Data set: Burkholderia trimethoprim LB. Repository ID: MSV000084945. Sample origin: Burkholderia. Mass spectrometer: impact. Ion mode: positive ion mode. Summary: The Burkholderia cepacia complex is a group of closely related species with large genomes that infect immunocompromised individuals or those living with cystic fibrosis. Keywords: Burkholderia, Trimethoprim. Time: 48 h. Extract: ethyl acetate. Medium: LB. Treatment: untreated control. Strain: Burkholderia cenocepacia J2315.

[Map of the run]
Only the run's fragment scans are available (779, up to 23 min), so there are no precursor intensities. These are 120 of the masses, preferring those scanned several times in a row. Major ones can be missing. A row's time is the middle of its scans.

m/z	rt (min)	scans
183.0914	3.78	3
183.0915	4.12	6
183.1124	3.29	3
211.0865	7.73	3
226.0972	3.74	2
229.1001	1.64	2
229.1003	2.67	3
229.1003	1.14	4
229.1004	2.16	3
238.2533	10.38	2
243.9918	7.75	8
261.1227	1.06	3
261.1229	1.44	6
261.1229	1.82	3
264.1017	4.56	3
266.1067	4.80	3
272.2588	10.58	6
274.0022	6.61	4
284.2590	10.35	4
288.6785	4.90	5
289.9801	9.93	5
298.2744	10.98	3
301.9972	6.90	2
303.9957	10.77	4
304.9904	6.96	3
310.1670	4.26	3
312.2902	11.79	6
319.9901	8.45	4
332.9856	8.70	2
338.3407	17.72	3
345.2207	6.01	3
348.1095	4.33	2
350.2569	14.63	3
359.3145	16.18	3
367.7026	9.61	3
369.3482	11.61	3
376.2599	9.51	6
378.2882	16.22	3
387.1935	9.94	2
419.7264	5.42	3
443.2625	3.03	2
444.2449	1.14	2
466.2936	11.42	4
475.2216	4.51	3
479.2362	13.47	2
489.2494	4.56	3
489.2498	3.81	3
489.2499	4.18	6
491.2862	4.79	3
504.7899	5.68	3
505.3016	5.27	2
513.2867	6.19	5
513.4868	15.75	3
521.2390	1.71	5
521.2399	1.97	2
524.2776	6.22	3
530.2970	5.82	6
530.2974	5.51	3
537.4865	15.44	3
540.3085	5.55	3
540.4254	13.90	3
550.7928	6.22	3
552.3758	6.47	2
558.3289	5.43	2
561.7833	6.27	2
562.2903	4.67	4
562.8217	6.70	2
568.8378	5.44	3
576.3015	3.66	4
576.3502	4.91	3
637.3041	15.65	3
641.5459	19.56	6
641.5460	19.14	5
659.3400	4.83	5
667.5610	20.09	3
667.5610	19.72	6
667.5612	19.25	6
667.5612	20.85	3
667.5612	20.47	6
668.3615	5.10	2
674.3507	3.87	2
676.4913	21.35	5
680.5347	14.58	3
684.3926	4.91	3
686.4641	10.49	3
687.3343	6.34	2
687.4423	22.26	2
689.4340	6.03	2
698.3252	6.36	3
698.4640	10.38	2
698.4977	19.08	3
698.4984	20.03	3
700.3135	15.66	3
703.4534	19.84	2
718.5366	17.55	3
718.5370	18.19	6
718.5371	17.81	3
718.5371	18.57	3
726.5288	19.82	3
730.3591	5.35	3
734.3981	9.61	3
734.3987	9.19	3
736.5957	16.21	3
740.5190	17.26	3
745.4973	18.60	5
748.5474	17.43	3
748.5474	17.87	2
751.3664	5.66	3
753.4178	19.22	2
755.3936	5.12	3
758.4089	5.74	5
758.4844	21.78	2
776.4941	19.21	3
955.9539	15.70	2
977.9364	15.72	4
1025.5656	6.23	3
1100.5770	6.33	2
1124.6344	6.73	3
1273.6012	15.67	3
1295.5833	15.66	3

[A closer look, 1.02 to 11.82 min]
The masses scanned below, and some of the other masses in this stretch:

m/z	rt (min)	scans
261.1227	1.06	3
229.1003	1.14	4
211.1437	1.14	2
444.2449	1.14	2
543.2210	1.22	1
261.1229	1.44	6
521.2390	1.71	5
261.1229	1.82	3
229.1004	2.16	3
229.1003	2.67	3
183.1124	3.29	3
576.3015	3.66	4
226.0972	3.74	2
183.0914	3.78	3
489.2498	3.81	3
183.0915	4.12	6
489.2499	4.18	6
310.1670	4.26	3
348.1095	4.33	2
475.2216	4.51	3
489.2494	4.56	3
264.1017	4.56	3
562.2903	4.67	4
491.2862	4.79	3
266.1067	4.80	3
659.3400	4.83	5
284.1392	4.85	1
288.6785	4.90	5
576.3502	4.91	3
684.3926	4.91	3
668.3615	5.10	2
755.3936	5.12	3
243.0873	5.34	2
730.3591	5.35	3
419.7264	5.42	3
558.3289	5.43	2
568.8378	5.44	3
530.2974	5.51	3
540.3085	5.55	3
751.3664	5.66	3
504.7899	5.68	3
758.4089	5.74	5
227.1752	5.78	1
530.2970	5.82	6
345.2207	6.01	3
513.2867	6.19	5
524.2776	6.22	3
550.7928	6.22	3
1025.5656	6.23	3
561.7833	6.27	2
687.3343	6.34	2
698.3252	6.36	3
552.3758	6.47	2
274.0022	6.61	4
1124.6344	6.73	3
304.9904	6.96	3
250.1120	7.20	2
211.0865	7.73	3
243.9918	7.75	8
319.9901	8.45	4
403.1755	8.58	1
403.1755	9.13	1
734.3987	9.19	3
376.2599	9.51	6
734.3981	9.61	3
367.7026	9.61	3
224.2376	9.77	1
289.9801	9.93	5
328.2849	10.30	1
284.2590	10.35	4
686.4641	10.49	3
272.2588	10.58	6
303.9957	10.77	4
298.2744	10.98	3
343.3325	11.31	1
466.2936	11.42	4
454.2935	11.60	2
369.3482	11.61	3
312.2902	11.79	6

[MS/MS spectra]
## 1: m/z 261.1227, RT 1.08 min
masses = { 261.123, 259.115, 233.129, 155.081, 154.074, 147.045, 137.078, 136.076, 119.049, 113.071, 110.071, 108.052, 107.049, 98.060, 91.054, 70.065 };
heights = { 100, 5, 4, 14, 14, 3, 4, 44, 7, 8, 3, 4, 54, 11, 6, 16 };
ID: Level 2: cyclo(tyrosyl-prolyl) | C14H16N2O3 | [M+H]+ | O=C1C(Cc2ccc(O)cc2)N=C(O)C2CCCN12 Isomers are not excluded. Belongs to Organic acids and derivatives > Carboxylic acids and derivatives.
Peak formulas, by exact mass: 261.123 = precursor; 233.129 = C13H17N2O2+ (CO lost); 155.081 = C7H11N2O2+ (piece *C1N=C(O)C2CCCN2C1=O); 154.074 = C7H10N2O2+•; 147.045 = C9H7O2+; 136.076 = C8H10NO+ tyrosine immonium; 119.049 = C8H7O+; 113.071 = C5H9N2O+; 107.049 = C7H7O+ hydroxybenzyl; 98.060 = C5H8NO+; 91.054 = C7H7+ benzyl/tropylium; 70.065 = C4H8N+ pyrrolinium (proline/pyrrolidine immonium)

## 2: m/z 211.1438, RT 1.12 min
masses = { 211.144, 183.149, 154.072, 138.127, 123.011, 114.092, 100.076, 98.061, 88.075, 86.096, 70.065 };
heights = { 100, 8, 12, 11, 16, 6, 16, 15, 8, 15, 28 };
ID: [M+H]+ of C11H18N2O2: Cyclo(proline-leucine), CC(C)CC1NC(=O)C2CCCN2C1=O, or an isomer much like it. Likely class: Carboxylic acids and derivatives.
Peak formulas, by exact mass: 211.144 = precursor; 183.149 = C10H19N2O+ (CO lost); 138.127 = C9H16N+ (C2H3NO2 lost); 114.092 = C6H12NO+ (C5H7NO lost); 100.076 = C5H10NO+; 98.061 = C5H8NO+; 88.075 = C4H10NO+; 86.096 = C5H12N+; 70.065 = C4H8N+

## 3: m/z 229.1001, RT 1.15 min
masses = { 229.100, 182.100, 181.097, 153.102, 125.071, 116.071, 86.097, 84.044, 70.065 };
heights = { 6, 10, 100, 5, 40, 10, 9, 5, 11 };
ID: Composition C10H17N2O2S+; not identified further.
Peak formulas, by exact mass: 229.100 = precursor; 181.097 = C9H13N2O2+ (CH4S lost); 153.102 = C8H13N2O+ (C2H4OS lost); 125.071 = C6H9N2O+; 116.071 = C5H10NO2+; 86.097 = C5H12N+; 84.044 = C4H6NO+; 70.065 = C4H8N+

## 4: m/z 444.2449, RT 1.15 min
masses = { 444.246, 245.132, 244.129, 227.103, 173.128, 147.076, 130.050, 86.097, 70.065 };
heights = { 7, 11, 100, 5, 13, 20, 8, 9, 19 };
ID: C19H34N5O7+; most likely C19H33N5O7 as [M+H]+. No structure assigned.
Peak formulas, by exact mass: 444.246 = precursor; 244.129 = C10H18N3O4+; 227.103 = C10H15N2O4+; 173.128 = C8H17N2O2+; 147.076 = C5H11N2O3+; 130.050 = C5H8NO3+; 86.097 = C5H12N+; 70.065 = C4H8N+
Candidates for C19H33N5O7 [M+H]+, with the chance of each: CCC(C)C(NC(=O)C(N)CO)C(=O)N1CCCC1C(=O)NC(CCC(N)=O)C(=O)O (in silico): 0.13; CC(C)CC(NC(=O)C(N)CO)C(=O)N1CCCC1C(=O)NC(CCC(N)=O)C(=O)O (in silico): 0.06; other: 0.81

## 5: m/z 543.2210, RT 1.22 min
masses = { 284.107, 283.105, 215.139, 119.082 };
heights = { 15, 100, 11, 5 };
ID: Composition C28H32N4NaO6+; not identified further. This ion alone may not settle the call.
Peak formulas, by exact mass: 119.082 = C4H11N2O2+

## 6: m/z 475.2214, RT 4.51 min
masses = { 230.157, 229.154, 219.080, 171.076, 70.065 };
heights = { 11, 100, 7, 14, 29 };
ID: Composition C20H35N4O7S+; not identified further.
Peak formulas, by exact mass: 229.154 = C11H21N2O3+; 171.076 = C7H11N2O3+; 70.065 = C4H8N+

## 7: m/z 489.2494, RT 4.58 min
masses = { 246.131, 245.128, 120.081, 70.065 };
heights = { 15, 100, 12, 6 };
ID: Composition C28H33N4O4+; not identified further. Likely class: Carboxylic acids and derivatives.
Peak formulas, by exact mass: 245.128 = C14H17N2O2+; 120.081 = C8H10N+; 70.065 = C4H8N+

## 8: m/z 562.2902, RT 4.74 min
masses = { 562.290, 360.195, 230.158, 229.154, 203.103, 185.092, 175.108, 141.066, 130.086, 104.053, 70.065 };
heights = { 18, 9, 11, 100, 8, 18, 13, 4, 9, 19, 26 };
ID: C24H44N5O8S+; most likely C24H43N5O8S as [M+H]+. No structure assigned.
Peak formulas, by exact mass: 562.290 = precursor; 360.195 = C16H30N3O4S+; 229.154 = C11H21N2O3+; 203.103 = C8H15N2O4+; 185.092 = C8H13N2O3+; 175.108 = C7H15N2O3+; 141.066 = C6H9N2O2+; 130.086 = C6H12NO2+; 104.053 = C4H10NS+; 70.065 = C4H8N+
Candidates for C24H43N5O8S [M+H]+, with the chance of each: CSCCC(NC(=O)C(NC(=O)C(N)C(C)O)C(C)O)C(=O)N1CCCC1C(=O)NC(CC(C)C)C(=O)O (in silico): 0.07; CCC(C)C(NC(=O)C1CCCN1C(=O)C(CCSC)NC(=O)C(NC(=O)C(N)C(C)O)C(C)O)C(=O)O (in silico): 0.05; other: 0.88

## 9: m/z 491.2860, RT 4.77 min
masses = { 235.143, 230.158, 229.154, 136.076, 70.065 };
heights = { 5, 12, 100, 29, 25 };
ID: C25H39N4O6+; most likely C25H38N4O6 as [M+H]+. No structure assigned. Likely class: Carboxylic acids and derivatives.
Peak formulas, by exact mass: 235.143 = C13H19N2O2+; 229.154 = C11H21N2O3+; 136.076 = C8H10NO+; 70.065 = C4H8N+

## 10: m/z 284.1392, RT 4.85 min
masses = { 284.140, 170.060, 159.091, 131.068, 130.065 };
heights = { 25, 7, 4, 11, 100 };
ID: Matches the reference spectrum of cyclo(L-Trp-L-Pro). Formula C16H17N3O2, ion [M+H]+, structure C1(=O)C(Cc2c[nH]c3ccccc23)NC(=O)C2CCCN12. Isomers are not excluded. Belongs to Organic acids and derivatives / Carboxylic acids and derivatives.
Peak formulas, by exact mass: 284.140 = precursor; 170.060 = C11H8NO+; 159.091 = C10H11N2+ tryptophan immonium; 130.065 = C9H8N+ indolylmethyl (quinolinium)

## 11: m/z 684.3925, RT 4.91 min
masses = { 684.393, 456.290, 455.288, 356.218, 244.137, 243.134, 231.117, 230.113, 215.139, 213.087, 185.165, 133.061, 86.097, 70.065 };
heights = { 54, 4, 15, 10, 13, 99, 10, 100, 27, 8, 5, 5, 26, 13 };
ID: C31H54N7O10+; most likely C31H53N7O10 as [M+H]+. No structure assigned. Likely class: Carboxylic acids and derivatives.
Peak formulas, by exact mass: 684.393 = precursor; 215.139 = C10H19N2O3+; 185.165 = C10H21N2O+; 133.061 = C4H9N2O3+; 86.097 = C5H12N+; 70.065 = C4H8N+

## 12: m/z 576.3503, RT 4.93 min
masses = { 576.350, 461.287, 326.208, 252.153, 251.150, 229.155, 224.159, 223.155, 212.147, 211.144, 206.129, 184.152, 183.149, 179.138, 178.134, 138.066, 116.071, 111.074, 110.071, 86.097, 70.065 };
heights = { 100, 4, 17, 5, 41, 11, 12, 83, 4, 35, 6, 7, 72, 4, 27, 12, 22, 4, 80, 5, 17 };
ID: C28H46N7O6+; most likely C28H45N7O6 as [M+H]+. No structure assigned. Likely class: Polypeptides.
Peak formulas, by exact mass: 576.350 = precursor; 251.150 = C12H19N4O2+; 229.155 = C11H21N2O3+; 223.155 = C11H19N4O+; 211.144 = C11H19N2O2+; 206.129 = C11H16N3O+; 183.149 = C10H19N2O+; 178.134 = C10H16N3+; 138.066 = C6H8N3O+; 116.071 = C5H10NO2+; 110.071 = C5H8N3+; 86.097 = C5H12N+; 70.065 = C4H8N+

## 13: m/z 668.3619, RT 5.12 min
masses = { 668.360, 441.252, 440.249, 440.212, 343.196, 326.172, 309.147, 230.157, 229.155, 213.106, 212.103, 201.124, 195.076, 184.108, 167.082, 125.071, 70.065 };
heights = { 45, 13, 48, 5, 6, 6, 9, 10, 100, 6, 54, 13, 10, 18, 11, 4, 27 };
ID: C30H50N7O10+; most likely C30H49N7O10 as [M+H]+. No structure assigned. Likely class: Peptidomimetics.
Peak formulas, by exact mass: 668.360 = precursor; 440.212 = C19H30N5O7+; 229.155 = C11H21N2O3+; 212.103 = C9H14N3O3+; 201.124 = C9H17N2O3+; 195.076 = C9H11N2O3+; 184.108 = C8H14N3O2+; 167.082 = C8H11N2O2+; 125.071 = C6H9N2O+; 70.065 = C4H8N+

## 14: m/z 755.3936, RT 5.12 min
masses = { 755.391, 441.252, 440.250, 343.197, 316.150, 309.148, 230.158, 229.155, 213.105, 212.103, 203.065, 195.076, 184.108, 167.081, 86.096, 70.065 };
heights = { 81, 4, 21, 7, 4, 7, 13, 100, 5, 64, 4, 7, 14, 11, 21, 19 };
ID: C33H55N8O12+; most likely C33H54N8O12 as [M+H]+. No structure assigned.
Peak formulas, by exact mass: 755.391 = precursor; 309.148 = C20H21O3+; 229.155 = C11H21N2O3+; 212.103 = C9H14N3O3+; 203.065 = C7H11N2O5+; 195.076 = C9H11N2O3+; 184.108 = C8H14N3O2+; 167.081 = C8H11N2O2+; 86.096 = C5H12N+; 70.065 = C4H8N+

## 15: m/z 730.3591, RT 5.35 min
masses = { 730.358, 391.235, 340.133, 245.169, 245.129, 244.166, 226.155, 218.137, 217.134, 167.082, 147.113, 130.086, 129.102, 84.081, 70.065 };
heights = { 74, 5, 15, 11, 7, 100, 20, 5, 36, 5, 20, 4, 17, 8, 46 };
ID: C35H52N7O8S+; most likely C35H51N7O8S as [M+H]+. No structure assigned. Likely class: Carboxylic acids and derivatives.
Peak formulas, by exact mass: 730.358 = precursor; 245.129 = C14H17N2O2+; 244.166 = C11H22N3O3+; 226.155 = C11H20N3O2+; 217.134 = C13H17N2O+; 167.082 = C8H11N2O2+; 147.113 = C6H15N2O2+; 130.086 = C6H12NO2+; 129.102 = C6H13N2O+; 84.081 = C5H10N+; 70.065 = C4H8N+

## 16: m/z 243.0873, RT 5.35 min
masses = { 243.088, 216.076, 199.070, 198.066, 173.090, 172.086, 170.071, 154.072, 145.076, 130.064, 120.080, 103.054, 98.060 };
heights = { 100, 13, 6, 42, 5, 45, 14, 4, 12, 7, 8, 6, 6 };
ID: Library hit: lumichrome; C12H10N4O2; [M+H]+; Cc1cc2nc3[nH]c(=O)[nH]c(=O)c3nc2cc1C. No standard was run, so an isomer is possible. Belongs to Pteridines and derivatives.
Peak formulas, by exact mass: 243.088 = precursor; 216.076 = C11H10N3O2+ (HCN lost); 198.066 = C11H8N3O+ (CH3NO lost); 172.086 = C10H10N3+ (C2HNO2 lost); 170.071 = C10H8N3+ (C2H3NO2 lost); 145.076 = C9H9N2+ (C3H2N2O2 lost); 130.064 = C9H8N+; 103.054 = C8H7+

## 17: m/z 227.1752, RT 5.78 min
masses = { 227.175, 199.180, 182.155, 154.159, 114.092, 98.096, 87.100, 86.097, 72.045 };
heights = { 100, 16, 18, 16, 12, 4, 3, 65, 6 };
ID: Composition C12H23N2O2+; not identified further. Likely class: Carboxylic acids and derivatives.
Peak formulas, by exact mass: 227.175 = precursor; 199.180 = C11H23N2O+ (CO lost); 182.155 = C11H20NO+ (CH3NO lost); 154.159 = C10H20N+ (C2H3NO2 lost); 114.092 = C6H12NO+; 98.096 = C6H12N+; 86.097 = C5H12N+; 72.045 = C3H6NO+

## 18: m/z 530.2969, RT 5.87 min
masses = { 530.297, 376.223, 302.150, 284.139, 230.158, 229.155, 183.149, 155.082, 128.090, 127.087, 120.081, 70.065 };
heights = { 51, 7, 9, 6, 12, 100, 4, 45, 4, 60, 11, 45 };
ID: C27H40N5O6+; most likely C27H39N5O6 as [M+H]+. No structure assigned. Likely class: Polypeptides.
Peak formulas, by exact mass: 530.297 = precursor; 376.223 = C20H30N3O4+; 302.150 = C16H20N3O3+; 284.139 = C16H18N3O2+; 229.155 = C11H21N2O3+; 183.149 = C10H19N2O+; 155.082 = C7H11N2O2+; 127.087 = C6H11N2O+; 120.081 = C8H10N+; 70.065 = C4H8N+
Candidates for C27H39N5O6 [M+H]+, with the chance of each: CCC(C)C(NC(=O)C1CCCN1C(=O)C(Cc1ccccc1)NC(=O)C1CCCN1C(=O)CN)C(=O)O: 0.49; CC(C)CC(NC(=O)C1CCCN1C(=O)C(Cc1ccccc1)NC(=O)C1CCCN1C(=O)CN)C(=O)O: 0.21; other: 0.30

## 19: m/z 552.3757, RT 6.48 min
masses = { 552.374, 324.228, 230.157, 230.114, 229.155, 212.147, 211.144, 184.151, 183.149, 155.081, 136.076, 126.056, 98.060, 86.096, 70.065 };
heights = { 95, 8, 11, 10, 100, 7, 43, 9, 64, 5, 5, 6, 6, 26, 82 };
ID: C28H50N5O6+; most likely C28H49N5O6 as [M+H]+. No structure assigned. Likely class: Carboxylic acids and derivatives.
Peak formulas, by exact mass: 552.374 = precursor; 324.228 = C17H30N3O3+; 230.114 = C9H16N3O4+; 229.155 = C11H21N2O3+; 211.144 = C11H19N2O2+; 183.149 = C10H19N2O+; 155.081 = C7H11N2O2+; 136.076 = C8H10NO+; 126.056 = C6H8NO2+; 98.060 = C5H8NO+; 86.096 = C5H12N+; 70.065 = C4H8N+
Candidates for C28H49N5O6 [M+H]+, with the chance of each: CC(C)CC(N)C(=O)N1CCCC1C(=O)NC(CC(C)C)C(=O)N1CCCC1C(=O)NC(CC(C)C)C(=O)O: 0.23; CCC(C)C(N)C(=O)N1CCCC1C(=O)NC(C(=O)N1CCCC1C(=O)NC(C(=O)O)C(C)CC)C(C)CC (in silico): 0.08; other: 0.69

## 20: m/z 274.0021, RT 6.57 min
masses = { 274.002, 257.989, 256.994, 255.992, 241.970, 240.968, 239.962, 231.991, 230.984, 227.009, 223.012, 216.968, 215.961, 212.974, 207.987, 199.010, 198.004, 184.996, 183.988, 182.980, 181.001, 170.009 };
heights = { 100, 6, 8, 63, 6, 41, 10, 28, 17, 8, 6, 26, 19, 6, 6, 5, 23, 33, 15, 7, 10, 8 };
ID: [M+H]+ of 7-hydroxy-5,8-bis(methylsulanyl)-4H-1,4-benzothiazin-3-one (C10H11NO2S3); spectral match. CSc1cc(O)c(SC)c2c1NC(=O)CS2 Isomers are not excluded. Belongs to Organoheterocyclic compounds > Benzothiazines.
Peak formulas, by exact mass: 274.002 = precursor; 255.992 = C10H10NOS3+ (H2O lost); 240.968 = C9H7NOS3+•; 239.962 = C9H6NOS3+; 231.991 = C8H10NOS3+ (C2H2O lost); 230.984 = C8H9NOS3+•; 216.968 = C7H7NOS3+•; 215.961 = C7H6NOS3+ (C3H6O lost); 207.987 = C9H6NOS2+; 198.004 = C8H8NOS2+ (C2H4OS lost); 184.996 = C7H7NOS2+•; 183.988 = C7H6NOS2+ (C3H6OS lost); 182.980 = C7H5NOS2+•; 181.001 = C8H7NS2+•; 170.009 = C7H8NS2+

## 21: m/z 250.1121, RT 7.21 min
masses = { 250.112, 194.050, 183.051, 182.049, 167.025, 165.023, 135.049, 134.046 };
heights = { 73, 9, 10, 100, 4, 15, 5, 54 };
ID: C11H16N5S+; most likely C11H15N5S as [M+H]+. No structure assigned. Likely class: Imidazopyrimidines.
Peak formulas, by exact mass: 250.112 = precursor; 194.050 = C7H8N5S+ (C4H8 lost); 182.049 = C6H8N5S+ (C5H8 lost); 165.023 = C6H5N4S+ (C5H11N lost); 134.046 = C5H4N5+
Candidates for C11H15N5S [M+H]+, with the chance of each: N-(3-methylbut-2-enyl)-2-methylsulfanyl-7H-purin-6-amine, CSc1nc(NCC=C(C)C)c2[nH]cnc2n1: 0.34; other: 0.66

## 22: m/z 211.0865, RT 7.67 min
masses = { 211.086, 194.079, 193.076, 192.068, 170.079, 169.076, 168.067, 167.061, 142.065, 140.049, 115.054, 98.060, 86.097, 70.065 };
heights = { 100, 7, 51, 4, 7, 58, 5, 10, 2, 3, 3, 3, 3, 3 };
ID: Neutral formula C13H10N2O ([M+H]+); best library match 1-acetyl beta carboline, SMILES CC(=O)c1nccc2c1[nH]c1ccccc12. Compound class: Alkaloids and derivatives / Harmala alkaloids.
Peak formulas, by exact mass: 211.086 = precursor; 193.076 = C13H9N2+ (H2O lost); 169.076 = C11H9N2+ (C2H2O lost); 167.061 = C11H7N2+ (C2H4O lost)

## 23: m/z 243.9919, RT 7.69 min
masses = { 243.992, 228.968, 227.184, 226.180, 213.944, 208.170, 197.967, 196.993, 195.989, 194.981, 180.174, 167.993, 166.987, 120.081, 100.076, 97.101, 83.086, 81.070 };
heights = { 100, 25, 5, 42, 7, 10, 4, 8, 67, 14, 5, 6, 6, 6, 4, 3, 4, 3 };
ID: C9H10NOS3+; most likely C9H9NOS3 as [M+H]+. No structure assigned. Likely class: Benzothiazoles.
Peak formulas, by exact mass: 243.992 = precursor; 228.968 = C8H7NOS3+•; 213.944 = C7H4NOS3+ (C2H6 lost); 195.989 = C8H6NOS2+ (CH4S lost); 194.981 = C8H5NOS2+•; 167.993 = C7H6NS2+ (C2H4OS lost); 120.081 = C8H10N+; 81.070 = C6H9+

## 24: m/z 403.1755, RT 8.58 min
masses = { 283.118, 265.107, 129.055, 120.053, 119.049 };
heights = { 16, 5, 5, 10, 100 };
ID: C22H27O7+; most likely C22H26O7 as [M+H]+. No structure assigned. Likely class: Benzene and substituted derivatives.
Peak formulas, by exact mass: 283.118 = C14H19O6+; 265.107 = C14H17O5+; 129.055 = C6H9O3+; 119.049 = C8H7O+

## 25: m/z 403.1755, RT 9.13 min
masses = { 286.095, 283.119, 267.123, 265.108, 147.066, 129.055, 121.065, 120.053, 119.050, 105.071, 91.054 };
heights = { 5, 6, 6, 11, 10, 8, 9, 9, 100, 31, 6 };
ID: C22H27O7+; most likely C22H26O7 as [M+H]+. No structure assigned. Likely class: Benzene and substituted derivatives.
Peak formulas, by exact mass: 283.119 = C14H19O6+; 267.123 = C14H19O5+; 265.108 = C14H17O5+; 147.066 = C6H11O4+; 129.055 = C6H9O3+; 121.065 = C8H9O+; 119.050 = C8H7O+; 105.071 = C8H9+; 91.054 = C7H7+
Candidates for C22H26O7 [M+H]+, with the chance of each: Cc1ccc(C2OC3COC(c4ccc(CO)cc4)OC3C(C(O)CO)O2)cc1 (in silico): 0.06; Cc1ccc(C2OCC3OC(c4ccc(CO)cc4)OC(C(O)CO)C3O2)cc1 (in silico): 0.04; Cc1ccc(C(=O)OCC(O)C(O)C(O)C2COC(c3ccc(C)cc3)O2)cc1 (in silico): 0.04; other: 0.86

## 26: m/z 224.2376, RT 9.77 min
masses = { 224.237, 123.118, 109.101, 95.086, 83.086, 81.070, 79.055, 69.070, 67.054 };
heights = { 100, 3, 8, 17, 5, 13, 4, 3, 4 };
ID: Composition C15H30N+; not identified further.
Peak formulas, by exact mass: 224.237 = precursor; 109.101 = C8H13+; 95.086 = C7H11+; 83.086 = C6H11+; 81.070 = C6H9+; 79.055 = C6H7+; 69.070 = C5H9+; 67.054 = C5H7+

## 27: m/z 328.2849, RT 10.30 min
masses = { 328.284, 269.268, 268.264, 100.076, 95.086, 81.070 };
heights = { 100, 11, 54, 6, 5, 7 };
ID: Composition C19H38NO3+; not identified further.
Peak formulas, by exact mass: 328.284 = precursor; 268.264 = C17H34NO+ (C2H4O2 lost); 100.076 = C5H10NO+; 95.086 = C7H11+; 81.070 = C6H9+

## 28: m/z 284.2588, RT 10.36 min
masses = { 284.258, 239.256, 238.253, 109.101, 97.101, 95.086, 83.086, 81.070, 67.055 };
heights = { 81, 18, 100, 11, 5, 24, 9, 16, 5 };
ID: C17H34NO2+; most likely C17H33NO2 as [M+H]+. No structure assigned.
Peak formulas, by exact mass: 284.258 = precursor; 238.253 = C16H32N+ (CH2O2 lost); 109.101 = C8H13+; 97.101 = C7H13+; 95.086 = C7H11+; 83.086 = C6H11+; 81.070 = C6H9+; 67.055 = C5H7+
Candidates for C17H33NO2 [M+H]+, with the chance of each: CCCCCCCCCCCC1CCCC(C(=O)O)N1 (in silico): 0.09; CCCCCCC=CCCCCCCCC(N)C(=O)O (in silico): 0.08; 5-dodecylpyrrolidine-2-carboxylic acid, CCCCCCCCCCCCC1CCC(C(=O)O)N1: 0.08; other: 0.75

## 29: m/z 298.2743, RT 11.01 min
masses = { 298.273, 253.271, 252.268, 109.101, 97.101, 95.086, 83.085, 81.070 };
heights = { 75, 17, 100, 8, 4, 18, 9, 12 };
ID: C18H36NO2+; most likely C18H35NO2 as [M+H]+. No structure assigned.
Peak formulas, by exact mass: 298.273 = precursor; 252.268 = C17H34N+ (CH2O2 lost); 109.101 = C8H13+; 97.101 = C7H13+; 95.086 = C7H11+; 83.085 = C6H11+; 81.070 = C6H9+
Candidates for C18H35NO2 [M+H]+, with the chance of each: 2-aminooctadec-9-enoic acid, CCCCCCCCC=CCCCCCCC(N)C(=O)O: 0.41; 6-dodecylpiperidine-2-carboxylic acid, CCCCCCCCCCCCC1CCCC(C(=O)O)N1: 0.06; other: 0.53

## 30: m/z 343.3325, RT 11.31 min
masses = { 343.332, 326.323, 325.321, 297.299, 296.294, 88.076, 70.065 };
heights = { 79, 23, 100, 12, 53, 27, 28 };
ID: C20H43N2O2+; most likely C20H42N2O2 as [M+H]+. No structure assigned.
Peak formulas, by exact mass: 343.332 = precursor; 325.321 = C20H41N2O+ (H2O lost); 296.294 = C19H38NO+ (CH5NO lost); 88.076 = C4H10NO+; 70.065 = C4H8N+

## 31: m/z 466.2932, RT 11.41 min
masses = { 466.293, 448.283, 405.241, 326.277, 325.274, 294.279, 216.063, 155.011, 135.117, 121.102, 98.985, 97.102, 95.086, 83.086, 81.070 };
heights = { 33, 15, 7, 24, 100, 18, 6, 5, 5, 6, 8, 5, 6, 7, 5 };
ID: Lipid: LPE 17:1 (C22H44NO7P, [M+H]+). Double-bond position and branching are not determined.
Peak formulas, by exact mass: 466.293 = precursor; 448.283 = C22H43NO6P+ (H2O lost); 405.241 = C20H38O6P+ (C2H7NO lost); 325.274 = C20H37O3+; 294.279 = C19H36NO+; 216.063 = C5H15NO6P+; 155.011 = C3H8O5P+; 135.117 = C10H15+; 121.102 = C9H13+; 98.985 = H4O4P+; 97.102 = C7H13+; 95.086 = C7H11+; 83.086 = C6H11+; 81.070 = C6H9+

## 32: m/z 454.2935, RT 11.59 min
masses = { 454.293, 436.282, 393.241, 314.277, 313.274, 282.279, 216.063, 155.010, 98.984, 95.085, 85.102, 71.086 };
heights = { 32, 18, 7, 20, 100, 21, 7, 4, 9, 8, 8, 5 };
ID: [M+H]+ of LPE 16:0, C21H44NO7P (rule-based lipid annotation). Branching and the place of the chain on the backbone are not determined.
Peak formulas, by exact mass: 454.293 = precursor; 436.282 = C21H43NO6P+ (H2O lost); 393.241 = C19H38O6P+ (C2H7NO lost); 313.274 = C19H37O3+; 282.279 = C18H36NO+; 216.063 = C5H15NO6P+; 155.010 = C3H8O5P+; 98.984 = H4O4P+; 95.085 = C7H11+; 85.102 = C6H13+; 71.086 = C5H11+

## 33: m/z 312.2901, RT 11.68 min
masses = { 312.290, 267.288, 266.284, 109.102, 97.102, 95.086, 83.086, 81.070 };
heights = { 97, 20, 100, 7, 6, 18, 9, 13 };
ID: C19H38NO2+; most likely C19H37NO2 as [M+H]+. No structure assigned. Likely class: Carboxylic acids and derivatives.
Peak formulas, by exact mass: 312.290 = precursor; 266.284 = C18H36N+ (CH2O2 lost); 109.102 = C8H13+; 97.102 = C7H13+; 95.086 = C7H11+; 83.086 = C6H11+; 81.070 = C6H9+

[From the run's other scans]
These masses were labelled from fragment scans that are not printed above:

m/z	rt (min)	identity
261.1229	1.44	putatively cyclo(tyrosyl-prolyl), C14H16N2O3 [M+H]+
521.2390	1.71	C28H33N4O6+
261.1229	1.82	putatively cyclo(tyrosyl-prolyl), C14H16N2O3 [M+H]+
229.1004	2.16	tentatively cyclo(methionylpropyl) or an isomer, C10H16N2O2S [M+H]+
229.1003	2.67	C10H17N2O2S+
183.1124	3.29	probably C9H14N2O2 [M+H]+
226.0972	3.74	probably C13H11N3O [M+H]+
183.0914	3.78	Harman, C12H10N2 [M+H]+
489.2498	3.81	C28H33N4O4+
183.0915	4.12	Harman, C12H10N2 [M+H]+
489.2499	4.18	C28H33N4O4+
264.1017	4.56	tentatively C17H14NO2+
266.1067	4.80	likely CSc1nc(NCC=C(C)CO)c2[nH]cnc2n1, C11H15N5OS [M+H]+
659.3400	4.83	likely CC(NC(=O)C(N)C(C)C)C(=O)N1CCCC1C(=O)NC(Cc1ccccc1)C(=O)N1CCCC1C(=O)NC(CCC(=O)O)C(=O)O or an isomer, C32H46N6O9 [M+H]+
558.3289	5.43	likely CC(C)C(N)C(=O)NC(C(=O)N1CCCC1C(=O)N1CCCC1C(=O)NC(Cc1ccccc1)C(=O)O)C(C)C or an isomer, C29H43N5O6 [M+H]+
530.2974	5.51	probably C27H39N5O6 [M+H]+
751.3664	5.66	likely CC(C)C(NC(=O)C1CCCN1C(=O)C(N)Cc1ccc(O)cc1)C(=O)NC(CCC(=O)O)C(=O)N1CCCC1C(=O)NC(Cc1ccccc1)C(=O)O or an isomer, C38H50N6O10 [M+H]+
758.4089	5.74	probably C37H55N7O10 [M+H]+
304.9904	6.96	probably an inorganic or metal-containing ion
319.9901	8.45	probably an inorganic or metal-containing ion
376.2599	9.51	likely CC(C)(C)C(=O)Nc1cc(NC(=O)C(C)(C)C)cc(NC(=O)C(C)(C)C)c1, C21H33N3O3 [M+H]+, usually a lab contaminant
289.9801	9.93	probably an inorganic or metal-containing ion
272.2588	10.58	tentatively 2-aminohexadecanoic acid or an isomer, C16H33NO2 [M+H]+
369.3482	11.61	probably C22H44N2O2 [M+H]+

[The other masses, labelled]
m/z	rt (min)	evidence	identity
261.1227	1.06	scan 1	putatively cyclo(tyrosyl-prolyl), C14H16N2O3 [M+H]+
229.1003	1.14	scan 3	C10H17N2O2S+
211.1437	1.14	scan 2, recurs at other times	Cyclo(proline-leucine) or an isomer, C11H18N2O2 [M+H]+ (perhaps background, or a peak's tail)
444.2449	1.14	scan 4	probably C19H33N5O7 [M+H]+
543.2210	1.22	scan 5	probably C28H32N4NaO6+
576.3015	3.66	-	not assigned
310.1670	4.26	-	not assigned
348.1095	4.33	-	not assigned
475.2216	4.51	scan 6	C20H35N4O7S+
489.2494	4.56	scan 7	C28H33N4O4+
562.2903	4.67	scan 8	probably C24H43N5O8S [M+H]+
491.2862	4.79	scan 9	probably C25H38N4O6 [M+H]+
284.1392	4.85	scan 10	putatively cyclo(L-Trp-L-Pro), C16H17N3O2 [M+H]+
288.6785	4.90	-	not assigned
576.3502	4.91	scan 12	probably C28H45N7O6 [M+H]+
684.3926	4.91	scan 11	probably C31H53N7O10 [M+H]+
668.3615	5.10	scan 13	probably C30H49N7O10 [M+H]+
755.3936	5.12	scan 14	probably C33H54N8O12 [M+H]+
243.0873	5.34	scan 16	putatively lumichrome, C12H10N4O2 [M+H]+
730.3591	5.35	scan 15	probably C35H51N7O8S [M+H]+
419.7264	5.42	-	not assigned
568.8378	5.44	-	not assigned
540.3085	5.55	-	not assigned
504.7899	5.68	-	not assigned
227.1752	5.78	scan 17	C12H23N2O2+
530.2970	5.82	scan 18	probably C27H39N5O6 [M+H]+
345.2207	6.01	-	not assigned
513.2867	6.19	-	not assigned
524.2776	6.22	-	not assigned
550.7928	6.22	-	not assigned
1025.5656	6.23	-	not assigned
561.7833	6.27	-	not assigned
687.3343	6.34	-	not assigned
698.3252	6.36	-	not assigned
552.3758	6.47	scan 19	probably C28H49N5O6 [M+H]+
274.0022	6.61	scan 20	putatively 7-hydroxy-5,8-bis(methylsulanyl)-4H-1,4-benzothiazin-3-one, C10H11NO2S3 [M+H]+
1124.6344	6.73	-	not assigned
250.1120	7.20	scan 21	probably C11H15N5S [M+H]+
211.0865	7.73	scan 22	putatively 1-acetyl beta carboline, C13H10N2O [M+H]+
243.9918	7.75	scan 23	probably C9H9NOS3 [M+H]+
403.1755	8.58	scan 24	probably C22H26O7 [M+H]+
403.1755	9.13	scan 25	probably C22H26O7 [M+H]+
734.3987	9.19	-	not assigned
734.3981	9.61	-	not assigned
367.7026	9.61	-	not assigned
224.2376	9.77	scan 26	C15H30N+
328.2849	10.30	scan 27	C19H38NO3+
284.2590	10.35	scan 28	probably C17H33NO2 [M+H]+
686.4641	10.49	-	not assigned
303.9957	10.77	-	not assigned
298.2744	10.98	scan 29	probably C18H35NO2 [M+H]+
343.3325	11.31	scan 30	probably C20H42N2O2 [M+H]+
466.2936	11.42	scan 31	LPE 17:1, C22H44NO7P [M+H]+
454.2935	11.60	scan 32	LPE 16:0, C21H44NO7P [M+H]+
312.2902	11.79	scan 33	probably C19H37NO2 [M+H]+